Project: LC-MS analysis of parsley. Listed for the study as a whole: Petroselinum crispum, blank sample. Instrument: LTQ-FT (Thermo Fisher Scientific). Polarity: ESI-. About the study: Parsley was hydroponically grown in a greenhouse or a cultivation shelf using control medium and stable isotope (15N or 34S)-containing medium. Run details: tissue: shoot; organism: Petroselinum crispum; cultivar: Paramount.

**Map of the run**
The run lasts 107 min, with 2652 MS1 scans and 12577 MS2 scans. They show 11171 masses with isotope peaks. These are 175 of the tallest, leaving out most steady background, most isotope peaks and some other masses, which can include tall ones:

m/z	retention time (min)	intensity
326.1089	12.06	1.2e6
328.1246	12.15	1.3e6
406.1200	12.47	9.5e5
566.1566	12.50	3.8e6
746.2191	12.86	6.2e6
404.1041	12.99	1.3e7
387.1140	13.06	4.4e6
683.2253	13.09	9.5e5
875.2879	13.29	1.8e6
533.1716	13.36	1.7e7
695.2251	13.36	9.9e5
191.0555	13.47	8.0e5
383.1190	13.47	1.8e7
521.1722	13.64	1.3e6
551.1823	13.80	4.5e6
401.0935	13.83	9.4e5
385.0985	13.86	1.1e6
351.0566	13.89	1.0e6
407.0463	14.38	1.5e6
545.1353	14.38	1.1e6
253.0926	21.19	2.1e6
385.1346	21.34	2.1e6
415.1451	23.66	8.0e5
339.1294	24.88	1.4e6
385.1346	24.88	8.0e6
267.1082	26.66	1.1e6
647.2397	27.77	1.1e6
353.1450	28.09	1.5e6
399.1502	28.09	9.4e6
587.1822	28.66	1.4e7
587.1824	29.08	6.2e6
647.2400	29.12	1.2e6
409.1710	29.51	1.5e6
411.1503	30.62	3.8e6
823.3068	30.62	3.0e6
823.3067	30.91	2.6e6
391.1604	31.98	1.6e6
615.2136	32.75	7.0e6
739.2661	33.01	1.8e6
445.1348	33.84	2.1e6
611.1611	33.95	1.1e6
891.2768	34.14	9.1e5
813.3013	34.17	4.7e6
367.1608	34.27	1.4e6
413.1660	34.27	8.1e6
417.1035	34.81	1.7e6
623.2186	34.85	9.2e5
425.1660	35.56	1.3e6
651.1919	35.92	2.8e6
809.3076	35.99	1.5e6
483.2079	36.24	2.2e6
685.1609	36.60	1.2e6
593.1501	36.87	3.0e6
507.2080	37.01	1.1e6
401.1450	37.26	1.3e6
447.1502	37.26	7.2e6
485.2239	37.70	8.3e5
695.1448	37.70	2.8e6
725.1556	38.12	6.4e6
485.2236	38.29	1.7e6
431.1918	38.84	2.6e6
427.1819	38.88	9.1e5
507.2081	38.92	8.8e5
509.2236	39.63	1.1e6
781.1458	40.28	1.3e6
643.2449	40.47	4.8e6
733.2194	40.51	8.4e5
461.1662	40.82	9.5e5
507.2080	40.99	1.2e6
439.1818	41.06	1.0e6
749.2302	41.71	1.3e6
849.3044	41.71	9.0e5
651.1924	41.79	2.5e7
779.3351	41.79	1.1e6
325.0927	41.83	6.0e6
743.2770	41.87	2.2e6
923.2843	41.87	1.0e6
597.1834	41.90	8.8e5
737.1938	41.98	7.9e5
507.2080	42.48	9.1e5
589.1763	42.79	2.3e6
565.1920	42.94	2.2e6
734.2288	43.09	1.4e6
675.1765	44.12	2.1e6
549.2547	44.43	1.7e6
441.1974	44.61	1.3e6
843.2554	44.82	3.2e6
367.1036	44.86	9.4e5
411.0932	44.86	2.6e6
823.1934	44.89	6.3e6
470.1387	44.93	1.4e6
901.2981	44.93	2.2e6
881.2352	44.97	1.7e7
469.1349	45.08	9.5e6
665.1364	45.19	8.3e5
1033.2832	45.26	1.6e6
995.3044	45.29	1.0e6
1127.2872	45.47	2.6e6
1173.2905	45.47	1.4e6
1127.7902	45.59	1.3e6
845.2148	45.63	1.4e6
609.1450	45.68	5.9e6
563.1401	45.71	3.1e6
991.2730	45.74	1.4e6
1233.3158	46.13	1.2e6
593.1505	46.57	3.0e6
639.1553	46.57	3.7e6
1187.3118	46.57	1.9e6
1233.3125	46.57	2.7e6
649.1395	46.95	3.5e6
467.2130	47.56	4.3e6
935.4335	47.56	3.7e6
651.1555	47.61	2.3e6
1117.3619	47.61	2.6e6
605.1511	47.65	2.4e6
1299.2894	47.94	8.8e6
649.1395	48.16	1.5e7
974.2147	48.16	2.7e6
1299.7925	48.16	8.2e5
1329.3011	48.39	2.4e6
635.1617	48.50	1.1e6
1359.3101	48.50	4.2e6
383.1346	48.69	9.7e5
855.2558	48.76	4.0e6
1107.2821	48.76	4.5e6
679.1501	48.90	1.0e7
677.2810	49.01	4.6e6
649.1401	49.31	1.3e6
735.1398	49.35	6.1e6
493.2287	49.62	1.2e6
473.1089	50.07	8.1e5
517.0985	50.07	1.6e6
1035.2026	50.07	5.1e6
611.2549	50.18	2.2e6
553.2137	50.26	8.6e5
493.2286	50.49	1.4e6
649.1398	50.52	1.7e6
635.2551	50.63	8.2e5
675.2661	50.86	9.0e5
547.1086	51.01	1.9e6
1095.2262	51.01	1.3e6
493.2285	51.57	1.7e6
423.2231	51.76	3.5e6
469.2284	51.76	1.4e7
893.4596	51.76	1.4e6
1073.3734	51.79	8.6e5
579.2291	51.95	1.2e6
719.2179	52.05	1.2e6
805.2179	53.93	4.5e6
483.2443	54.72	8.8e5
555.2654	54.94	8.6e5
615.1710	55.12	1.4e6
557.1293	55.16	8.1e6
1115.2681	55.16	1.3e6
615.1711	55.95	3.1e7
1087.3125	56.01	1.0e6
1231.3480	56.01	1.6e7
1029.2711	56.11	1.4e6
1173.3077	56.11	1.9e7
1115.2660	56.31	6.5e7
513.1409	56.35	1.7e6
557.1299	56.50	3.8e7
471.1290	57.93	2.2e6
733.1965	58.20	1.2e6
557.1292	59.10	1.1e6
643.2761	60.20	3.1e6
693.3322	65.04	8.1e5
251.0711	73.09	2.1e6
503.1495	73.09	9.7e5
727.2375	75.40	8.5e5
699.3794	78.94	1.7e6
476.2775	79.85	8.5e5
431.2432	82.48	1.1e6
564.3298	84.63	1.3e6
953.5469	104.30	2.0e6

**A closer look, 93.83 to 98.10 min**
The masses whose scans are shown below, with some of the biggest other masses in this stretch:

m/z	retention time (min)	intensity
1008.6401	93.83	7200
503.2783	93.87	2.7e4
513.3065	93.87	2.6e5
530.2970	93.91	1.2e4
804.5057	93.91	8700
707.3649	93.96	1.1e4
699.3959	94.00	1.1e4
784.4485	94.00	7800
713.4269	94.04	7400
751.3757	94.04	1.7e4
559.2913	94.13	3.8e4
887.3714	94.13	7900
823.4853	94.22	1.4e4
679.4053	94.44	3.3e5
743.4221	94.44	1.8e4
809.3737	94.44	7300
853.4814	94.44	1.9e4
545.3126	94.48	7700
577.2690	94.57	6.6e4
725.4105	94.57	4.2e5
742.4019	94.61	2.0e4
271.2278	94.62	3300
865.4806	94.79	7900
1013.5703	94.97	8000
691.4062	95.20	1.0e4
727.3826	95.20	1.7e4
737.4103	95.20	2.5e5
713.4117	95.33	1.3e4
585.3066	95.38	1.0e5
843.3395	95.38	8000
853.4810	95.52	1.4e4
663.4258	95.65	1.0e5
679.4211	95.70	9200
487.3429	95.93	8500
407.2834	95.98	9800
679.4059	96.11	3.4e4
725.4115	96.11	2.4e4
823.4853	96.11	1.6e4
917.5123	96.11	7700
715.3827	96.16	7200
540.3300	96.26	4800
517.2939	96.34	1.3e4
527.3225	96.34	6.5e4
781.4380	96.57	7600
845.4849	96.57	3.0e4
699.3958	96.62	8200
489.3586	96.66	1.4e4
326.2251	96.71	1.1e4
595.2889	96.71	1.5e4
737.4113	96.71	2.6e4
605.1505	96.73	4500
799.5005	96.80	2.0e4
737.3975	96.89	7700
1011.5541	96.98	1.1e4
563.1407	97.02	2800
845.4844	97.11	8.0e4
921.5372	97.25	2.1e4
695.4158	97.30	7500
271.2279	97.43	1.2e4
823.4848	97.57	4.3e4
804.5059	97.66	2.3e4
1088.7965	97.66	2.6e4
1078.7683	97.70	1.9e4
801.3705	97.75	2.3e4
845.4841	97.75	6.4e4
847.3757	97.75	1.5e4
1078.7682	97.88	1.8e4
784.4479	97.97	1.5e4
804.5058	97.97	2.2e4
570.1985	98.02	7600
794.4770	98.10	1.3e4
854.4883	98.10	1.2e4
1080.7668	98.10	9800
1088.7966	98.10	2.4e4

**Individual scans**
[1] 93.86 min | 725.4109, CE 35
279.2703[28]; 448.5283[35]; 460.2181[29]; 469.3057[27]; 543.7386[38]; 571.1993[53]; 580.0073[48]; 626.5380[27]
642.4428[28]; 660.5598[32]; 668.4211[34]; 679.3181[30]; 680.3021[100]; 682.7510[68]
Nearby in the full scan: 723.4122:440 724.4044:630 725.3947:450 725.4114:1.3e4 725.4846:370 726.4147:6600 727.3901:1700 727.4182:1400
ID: Ion formula probably C38H61O13-. Much of the strong signal is not assigned to this ion.

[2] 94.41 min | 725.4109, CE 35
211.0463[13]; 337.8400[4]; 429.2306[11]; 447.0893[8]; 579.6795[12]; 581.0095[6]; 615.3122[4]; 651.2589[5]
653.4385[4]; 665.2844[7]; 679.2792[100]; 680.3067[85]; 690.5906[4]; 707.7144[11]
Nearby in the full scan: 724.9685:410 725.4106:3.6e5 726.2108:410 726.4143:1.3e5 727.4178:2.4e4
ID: Ion formula probably C38H61O13-. A better scan would help confirm this. Much of the strong signal is not assigned to this ion.

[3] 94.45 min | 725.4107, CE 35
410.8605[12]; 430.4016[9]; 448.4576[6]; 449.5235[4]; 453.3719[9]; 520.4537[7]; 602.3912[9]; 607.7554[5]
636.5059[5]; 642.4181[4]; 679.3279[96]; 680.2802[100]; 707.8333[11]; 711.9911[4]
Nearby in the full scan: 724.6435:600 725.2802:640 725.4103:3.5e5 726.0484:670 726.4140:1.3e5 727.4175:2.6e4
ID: Ion formula probably C38H61O13-. A better scan would help confirm this. Much of the strong signal is not assigned to this ion.

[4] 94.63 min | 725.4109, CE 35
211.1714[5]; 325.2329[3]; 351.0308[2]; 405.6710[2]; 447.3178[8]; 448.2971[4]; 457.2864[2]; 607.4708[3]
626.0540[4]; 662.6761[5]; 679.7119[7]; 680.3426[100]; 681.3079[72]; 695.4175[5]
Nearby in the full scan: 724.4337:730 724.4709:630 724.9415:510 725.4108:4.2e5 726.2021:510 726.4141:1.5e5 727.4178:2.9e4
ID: Ion formula probably C38H61O13-. A better scan would help confirm this.

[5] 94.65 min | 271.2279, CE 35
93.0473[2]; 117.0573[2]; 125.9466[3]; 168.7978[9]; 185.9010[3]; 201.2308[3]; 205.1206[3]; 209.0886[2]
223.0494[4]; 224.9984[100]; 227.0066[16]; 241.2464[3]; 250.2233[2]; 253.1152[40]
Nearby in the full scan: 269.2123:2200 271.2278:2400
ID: Ion formula probably C16H31O3-. Much of the strong signal is not assigned to this ion.

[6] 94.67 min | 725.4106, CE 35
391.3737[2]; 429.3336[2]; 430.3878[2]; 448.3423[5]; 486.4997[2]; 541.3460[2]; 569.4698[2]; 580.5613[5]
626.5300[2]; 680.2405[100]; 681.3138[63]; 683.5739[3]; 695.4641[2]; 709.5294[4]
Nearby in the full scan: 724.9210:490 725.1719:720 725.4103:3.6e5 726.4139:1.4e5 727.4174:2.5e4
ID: Ion formula probably C38H61O13-. A better scan would help confirm this. Much of the strong signal is not assigned to this ion.

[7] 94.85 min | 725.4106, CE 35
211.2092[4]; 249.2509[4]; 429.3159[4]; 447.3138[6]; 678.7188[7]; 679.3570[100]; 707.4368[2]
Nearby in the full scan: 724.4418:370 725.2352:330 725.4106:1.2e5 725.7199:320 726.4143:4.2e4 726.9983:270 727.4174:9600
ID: Ion formula probably C38H61O13-. A better scan would help confirm this. Much of the strong signal is not assigned to this ion.

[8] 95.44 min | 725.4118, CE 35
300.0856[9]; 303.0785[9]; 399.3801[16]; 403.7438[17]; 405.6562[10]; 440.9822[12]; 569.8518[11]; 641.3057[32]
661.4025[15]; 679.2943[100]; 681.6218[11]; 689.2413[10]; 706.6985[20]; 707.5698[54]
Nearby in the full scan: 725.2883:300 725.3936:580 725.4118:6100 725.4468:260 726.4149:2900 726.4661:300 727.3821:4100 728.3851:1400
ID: Ion formula probably C38H61O13-. Much of the strong signal is not assigned to this ion.

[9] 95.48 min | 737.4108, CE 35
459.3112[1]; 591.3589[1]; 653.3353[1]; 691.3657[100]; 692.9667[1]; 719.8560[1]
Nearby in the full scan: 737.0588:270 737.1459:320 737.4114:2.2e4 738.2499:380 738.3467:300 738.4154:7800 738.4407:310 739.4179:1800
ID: Ion formula probably C39H61O13-. Another ion of the same compound would help confirm this.

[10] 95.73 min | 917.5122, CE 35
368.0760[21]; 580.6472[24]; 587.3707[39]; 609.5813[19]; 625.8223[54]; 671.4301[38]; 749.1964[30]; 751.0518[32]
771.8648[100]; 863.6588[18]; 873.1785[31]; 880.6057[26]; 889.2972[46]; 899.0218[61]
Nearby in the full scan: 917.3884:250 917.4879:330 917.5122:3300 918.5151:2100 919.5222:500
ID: Ion formula probably C46H77O18-. A better scan would help confirm this. Much of the strong signal is not assigned to this ion.

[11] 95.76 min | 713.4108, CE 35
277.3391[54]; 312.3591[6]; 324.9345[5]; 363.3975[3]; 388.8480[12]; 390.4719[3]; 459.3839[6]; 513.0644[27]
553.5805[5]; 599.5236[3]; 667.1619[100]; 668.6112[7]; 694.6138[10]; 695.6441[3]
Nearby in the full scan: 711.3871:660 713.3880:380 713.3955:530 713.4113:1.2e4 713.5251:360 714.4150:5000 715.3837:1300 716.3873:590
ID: Ion formula probably C37H61O13-. Much of the strong signal is not assigned to this ion.

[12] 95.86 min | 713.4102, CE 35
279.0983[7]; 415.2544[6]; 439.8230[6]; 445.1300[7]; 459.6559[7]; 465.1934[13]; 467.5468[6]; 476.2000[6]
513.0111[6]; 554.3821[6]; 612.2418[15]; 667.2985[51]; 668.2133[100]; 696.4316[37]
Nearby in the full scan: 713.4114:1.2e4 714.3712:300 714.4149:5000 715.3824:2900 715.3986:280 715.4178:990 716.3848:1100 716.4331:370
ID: Ion formula probably C37H61O13-. A better scan would help confirm this. Much of the strong signal is not assigned to this ion.

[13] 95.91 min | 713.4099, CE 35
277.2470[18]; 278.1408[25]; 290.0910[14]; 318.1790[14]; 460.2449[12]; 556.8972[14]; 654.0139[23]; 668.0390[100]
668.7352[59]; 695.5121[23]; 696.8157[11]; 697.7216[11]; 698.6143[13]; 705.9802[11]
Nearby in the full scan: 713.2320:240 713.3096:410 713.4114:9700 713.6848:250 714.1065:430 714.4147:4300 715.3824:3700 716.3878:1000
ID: Ion formula probably C37H61O13-. A better scan would help confirm this. Much of the strong signal is not assigned to this ion.

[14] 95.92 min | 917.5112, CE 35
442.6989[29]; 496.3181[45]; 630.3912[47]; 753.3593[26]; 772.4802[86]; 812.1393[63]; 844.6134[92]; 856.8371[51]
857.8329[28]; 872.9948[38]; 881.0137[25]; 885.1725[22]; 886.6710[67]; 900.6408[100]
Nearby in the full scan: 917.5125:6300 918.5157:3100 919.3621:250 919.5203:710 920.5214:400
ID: Ion formula probably C46H77O18-. Much of the strong signal is not assigned to this ion.

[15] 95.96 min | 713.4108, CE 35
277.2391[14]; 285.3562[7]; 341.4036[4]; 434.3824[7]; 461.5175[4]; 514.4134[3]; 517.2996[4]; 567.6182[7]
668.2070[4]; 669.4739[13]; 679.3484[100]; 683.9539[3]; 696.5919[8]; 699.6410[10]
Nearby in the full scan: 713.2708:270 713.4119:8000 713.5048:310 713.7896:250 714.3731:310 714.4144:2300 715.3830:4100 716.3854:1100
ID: Ion formula probably C37H61O13-. A better scan would help confirm this. Much of the strong signal is not assigned to this ion.

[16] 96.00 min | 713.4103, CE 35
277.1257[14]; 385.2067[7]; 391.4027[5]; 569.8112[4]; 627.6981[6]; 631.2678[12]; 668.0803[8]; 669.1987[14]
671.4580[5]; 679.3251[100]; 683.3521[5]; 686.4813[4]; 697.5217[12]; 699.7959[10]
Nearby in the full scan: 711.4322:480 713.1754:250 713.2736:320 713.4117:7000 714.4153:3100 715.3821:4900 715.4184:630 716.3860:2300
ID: Ion formula probably C37H61O13-. A better scan would help confirm this. Much of the strong signal is not assigned to this ion.

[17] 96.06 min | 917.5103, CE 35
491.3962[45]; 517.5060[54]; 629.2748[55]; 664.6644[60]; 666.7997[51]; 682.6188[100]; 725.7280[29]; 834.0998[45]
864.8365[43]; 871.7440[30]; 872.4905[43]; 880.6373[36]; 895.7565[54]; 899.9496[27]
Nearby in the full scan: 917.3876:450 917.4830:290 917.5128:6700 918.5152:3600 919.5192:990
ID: Ion formula probably C46H77O18-. A better scan would help confirm this. Much of the strong signal is not assigned to this ion.

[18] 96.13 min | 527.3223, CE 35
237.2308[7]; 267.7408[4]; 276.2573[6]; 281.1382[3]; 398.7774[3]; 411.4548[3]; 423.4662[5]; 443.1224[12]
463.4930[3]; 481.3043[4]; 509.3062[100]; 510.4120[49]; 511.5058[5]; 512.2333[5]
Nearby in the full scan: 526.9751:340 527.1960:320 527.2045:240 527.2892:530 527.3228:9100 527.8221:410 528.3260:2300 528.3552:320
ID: Ion formula probably C28H47O9-.

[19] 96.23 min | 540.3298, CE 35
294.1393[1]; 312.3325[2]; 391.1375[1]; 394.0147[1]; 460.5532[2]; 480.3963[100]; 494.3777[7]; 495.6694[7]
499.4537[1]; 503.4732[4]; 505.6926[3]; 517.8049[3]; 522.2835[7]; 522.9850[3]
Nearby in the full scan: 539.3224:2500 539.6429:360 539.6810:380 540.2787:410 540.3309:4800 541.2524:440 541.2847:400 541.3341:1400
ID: Ion formula probably C25H51NO9P-. Much of the strong signal is not assigned to this ion.

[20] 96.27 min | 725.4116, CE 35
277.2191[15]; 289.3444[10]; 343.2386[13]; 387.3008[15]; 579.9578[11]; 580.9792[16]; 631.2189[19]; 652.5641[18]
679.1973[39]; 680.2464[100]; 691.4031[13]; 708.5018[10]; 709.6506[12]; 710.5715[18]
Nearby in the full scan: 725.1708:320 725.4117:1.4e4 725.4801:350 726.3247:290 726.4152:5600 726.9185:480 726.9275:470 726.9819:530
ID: Ion formula probably C38H61O13-. Much of the strong signal is not assigned to this ion.

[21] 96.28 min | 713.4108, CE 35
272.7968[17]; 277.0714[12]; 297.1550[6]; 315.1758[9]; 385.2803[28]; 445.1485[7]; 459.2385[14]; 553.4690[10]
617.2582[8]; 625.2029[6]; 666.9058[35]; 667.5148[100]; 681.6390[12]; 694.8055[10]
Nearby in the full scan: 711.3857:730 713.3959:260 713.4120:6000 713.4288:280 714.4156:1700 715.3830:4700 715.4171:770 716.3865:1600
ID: Ion formula probably C37H61O13-. A better scan would help confirm this. Much of the strong signal is not assigned to this ion.

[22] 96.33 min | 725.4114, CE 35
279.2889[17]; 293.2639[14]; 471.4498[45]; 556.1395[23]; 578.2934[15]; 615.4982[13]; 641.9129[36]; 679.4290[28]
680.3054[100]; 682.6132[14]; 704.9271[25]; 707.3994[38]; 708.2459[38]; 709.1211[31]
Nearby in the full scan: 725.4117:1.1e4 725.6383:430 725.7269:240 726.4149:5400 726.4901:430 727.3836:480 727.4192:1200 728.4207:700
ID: Ion formula probably C38H61O13-. Much of the strong signal is not assigned to this ion.

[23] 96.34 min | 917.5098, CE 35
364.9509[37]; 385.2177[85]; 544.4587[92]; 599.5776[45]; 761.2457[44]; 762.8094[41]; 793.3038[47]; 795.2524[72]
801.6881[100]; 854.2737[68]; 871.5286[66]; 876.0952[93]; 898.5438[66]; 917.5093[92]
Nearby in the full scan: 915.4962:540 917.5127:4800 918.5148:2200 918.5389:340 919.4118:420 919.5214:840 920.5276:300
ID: Ion formula probably C46H77O18-. A better scan would help confirm this. Much of the strong signal is not assigned to this ion.

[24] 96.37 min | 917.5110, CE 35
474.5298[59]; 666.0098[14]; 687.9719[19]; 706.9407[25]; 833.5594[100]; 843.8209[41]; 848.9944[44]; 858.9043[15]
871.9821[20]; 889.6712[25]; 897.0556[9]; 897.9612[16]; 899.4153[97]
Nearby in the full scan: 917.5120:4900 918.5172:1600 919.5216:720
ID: Ion formula probably C46H77O18-. A better scan would help confirm this. Much of the strong signal is not assigned to this ion.

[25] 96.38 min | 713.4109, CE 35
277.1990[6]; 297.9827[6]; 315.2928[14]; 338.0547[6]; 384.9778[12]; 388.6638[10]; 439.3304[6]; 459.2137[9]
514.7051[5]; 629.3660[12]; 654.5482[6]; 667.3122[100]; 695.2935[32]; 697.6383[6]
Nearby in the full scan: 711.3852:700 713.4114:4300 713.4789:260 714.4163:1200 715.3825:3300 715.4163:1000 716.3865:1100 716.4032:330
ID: Ion formula probably C37H61O13-. A better scan would help confirm this. Much of the strong signal is not assigned to this ion.

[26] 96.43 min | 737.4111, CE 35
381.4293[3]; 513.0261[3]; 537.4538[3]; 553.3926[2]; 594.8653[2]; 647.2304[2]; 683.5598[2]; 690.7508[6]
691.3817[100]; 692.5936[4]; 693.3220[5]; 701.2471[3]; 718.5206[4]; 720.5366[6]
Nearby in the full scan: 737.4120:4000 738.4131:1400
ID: Ion formula probably C39H61O13-. Another ion of the same compound would help confirm this. Much of the strong signal is not assigned to this ion.

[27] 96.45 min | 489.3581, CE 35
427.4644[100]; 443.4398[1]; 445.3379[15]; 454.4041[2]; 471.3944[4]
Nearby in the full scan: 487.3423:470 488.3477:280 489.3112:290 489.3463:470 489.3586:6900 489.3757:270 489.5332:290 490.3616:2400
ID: Ion formula probably C30H49O5-. Much of the strong signal is not assigned to this ion.

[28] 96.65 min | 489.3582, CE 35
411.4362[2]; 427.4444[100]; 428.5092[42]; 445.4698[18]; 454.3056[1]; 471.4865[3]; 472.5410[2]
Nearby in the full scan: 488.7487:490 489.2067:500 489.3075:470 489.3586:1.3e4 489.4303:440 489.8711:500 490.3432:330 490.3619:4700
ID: Ion formula probably C30H49O5-. Much of the strong signal is not assigned to this ion.

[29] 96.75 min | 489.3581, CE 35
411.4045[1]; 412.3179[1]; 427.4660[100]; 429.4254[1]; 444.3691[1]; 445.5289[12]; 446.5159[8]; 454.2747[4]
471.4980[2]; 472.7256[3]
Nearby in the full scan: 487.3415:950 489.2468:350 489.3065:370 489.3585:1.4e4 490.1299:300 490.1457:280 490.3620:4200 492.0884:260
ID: Ion formula probably C30H49O5-. Much of the strong signal is not assigned to this ion.

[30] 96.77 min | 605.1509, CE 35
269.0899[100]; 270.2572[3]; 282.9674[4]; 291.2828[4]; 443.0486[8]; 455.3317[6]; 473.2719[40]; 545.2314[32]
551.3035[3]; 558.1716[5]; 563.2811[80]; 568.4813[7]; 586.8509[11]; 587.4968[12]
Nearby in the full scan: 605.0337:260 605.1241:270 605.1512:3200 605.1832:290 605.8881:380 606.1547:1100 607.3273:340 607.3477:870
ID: Ion formula probably C28H29O15-. A better scan would help confirm this. Much of the strong signal is not assigned to this ion.

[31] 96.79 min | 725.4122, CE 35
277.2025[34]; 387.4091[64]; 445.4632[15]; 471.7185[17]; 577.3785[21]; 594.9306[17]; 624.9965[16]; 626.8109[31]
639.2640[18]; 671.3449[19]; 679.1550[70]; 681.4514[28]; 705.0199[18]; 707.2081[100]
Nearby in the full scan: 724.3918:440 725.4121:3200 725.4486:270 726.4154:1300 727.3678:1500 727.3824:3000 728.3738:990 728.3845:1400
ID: Ion formula probably C38H61O13-. Much of the strong signal is not assigned to this ion.

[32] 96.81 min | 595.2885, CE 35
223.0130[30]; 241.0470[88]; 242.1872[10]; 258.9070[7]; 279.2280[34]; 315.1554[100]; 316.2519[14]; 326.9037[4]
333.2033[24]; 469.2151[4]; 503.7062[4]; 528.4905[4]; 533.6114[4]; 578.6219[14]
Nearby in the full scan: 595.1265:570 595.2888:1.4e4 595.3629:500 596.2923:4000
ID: No annotation.

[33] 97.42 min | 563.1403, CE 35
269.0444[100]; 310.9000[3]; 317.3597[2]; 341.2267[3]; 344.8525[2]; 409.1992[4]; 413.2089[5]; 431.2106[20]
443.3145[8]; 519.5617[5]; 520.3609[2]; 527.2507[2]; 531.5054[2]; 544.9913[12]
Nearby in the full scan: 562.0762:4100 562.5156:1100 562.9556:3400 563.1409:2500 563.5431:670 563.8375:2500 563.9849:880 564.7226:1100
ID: C26H27O14-; most likely C26H28O14 as [M-H]-. No structure assigned. (p = 0.79) The spectrum may be mixed.
Peaks:
- m/z 269.0444 C15H9O5-
Possible structures for C26H28O14 [M-H]- (probability):
- Apiin, O=c1cc(-c2ccc(O)cc2)oc2cc(OC3OC(CO)C(O)C(O)C3OC3OCC(O)(CO)C3O)cc(O)c12: 0.24
- O=c1cc(-c2ccc(O)cc2)oc2cc(OC3OC(CO)C(OC4OCC(O)(CO)C4O)C(O)C3O)cc(O)c12: 0.05
- O=c1cc(-c2ccc(OC3OC(CO)C(OC4OC(CO)C(O)C4O)C(O)C3O)cc2)oc2cc(O)cc(O)c12: 0.04
- O=c1c(-c2ccc(O)cc2)coc2cc(OC3OC(COC4OCC(O)C(O)C4O)C(O)C(O)C3O)cc(O)c12: 0.03
- lucidin 3-O-beta-primveroside, O=C1c2ccccc2C(=O)c2c1cc(OC1OC(COC3OCC(O)C(O)C3O)C(O)C(O)C1O)c(CO)c2O: 0.03
- other: 0.61

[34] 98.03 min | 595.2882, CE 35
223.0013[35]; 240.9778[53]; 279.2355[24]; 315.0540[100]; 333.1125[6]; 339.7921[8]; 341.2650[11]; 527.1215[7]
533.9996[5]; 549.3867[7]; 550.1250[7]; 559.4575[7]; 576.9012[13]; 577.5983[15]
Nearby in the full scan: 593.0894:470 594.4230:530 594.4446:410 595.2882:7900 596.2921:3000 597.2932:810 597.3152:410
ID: Ion formula probably C27H48O12P-.

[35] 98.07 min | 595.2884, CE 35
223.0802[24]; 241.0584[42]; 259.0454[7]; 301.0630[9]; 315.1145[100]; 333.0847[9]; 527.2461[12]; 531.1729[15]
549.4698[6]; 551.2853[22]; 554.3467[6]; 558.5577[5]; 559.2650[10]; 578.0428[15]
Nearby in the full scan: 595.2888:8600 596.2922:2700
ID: Ion formula probably C27H48O12P-. A better scan would help confirm this.

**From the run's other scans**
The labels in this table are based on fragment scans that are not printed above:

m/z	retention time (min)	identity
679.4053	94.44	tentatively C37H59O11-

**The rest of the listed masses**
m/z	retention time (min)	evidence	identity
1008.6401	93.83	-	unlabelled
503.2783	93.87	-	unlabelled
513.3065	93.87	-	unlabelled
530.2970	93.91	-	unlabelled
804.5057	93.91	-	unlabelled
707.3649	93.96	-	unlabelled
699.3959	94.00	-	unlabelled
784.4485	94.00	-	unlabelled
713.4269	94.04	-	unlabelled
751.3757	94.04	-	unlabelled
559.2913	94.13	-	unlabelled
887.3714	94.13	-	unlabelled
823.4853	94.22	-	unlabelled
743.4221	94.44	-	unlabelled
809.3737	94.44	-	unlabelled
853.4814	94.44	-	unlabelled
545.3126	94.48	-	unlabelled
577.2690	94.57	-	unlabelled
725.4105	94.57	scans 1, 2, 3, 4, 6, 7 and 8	tentatively C38H61O13- (the spectrum may be mixed)
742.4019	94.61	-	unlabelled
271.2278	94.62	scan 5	tentatively C16H31O3- (the spectrum may be mixed)
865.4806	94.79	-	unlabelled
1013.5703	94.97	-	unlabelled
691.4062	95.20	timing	probably [M-H]- of the molecule that gives 737.4103 (tentatively C38H60O11)
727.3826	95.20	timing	probably [M+Cl]- of the molecule that gives 737.4103 (tentatively C38H60O11)
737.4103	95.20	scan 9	tentatively C39H61O13-, which with 691.4062 and 727.3826 fits [M+HCOO]- of C38H60O11
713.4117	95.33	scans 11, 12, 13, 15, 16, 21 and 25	tentatively C37H61O13- (the spectrum may be mixed)
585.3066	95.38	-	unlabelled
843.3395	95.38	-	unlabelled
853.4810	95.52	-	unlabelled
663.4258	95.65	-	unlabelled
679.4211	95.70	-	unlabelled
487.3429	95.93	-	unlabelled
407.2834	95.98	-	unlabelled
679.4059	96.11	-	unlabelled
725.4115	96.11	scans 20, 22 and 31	tentatively C38H61O13- (the spectrum may be mixed)
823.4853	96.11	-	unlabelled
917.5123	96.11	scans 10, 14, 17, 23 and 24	tentatively C46H77O18- (the spectrum may be mixed)
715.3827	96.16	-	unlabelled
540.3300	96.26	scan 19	tentatively C25H51NO9P- (the spectrum may be mixed)
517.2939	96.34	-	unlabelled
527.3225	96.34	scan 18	tentatively C28H47O9-
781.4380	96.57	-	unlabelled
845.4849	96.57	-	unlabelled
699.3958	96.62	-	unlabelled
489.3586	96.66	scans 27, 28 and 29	tentatively C30H49O5- (the spectrum may be mixed)
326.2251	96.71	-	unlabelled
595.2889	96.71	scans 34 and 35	tentatively C27H48O12P-
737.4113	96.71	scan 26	tentatively C39H61O13- (the spectrum may be mixed)
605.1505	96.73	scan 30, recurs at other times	tentatively C28H29O15- (the spectrum may be mixed) (perhaps background, or a peak's tail)
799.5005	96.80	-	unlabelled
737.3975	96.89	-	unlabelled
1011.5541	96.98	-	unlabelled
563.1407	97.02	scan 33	probably C26H28O14 [M-H]- (the spectrum may be mixed)
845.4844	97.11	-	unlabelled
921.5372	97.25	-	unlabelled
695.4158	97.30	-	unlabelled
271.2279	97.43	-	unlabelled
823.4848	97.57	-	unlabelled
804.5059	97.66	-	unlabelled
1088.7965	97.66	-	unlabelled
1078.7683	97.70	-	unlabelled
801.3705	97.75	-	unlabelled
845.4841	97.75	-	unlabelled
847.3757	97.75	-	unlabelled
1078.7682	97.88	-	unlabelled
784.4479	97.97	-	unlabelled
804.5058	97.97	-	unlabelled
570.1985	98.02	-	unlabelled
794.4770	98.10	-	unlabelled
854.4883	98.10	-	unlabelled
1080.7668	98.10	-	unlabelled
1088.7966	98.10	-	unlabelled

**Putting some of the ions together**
- At 95.20 min, 3 masses probably come from one molecule, C38H60O11: 737.4103 [M+HCOO]-, 691.4062 [M-H]- and 727.3826 [M+Cl]-.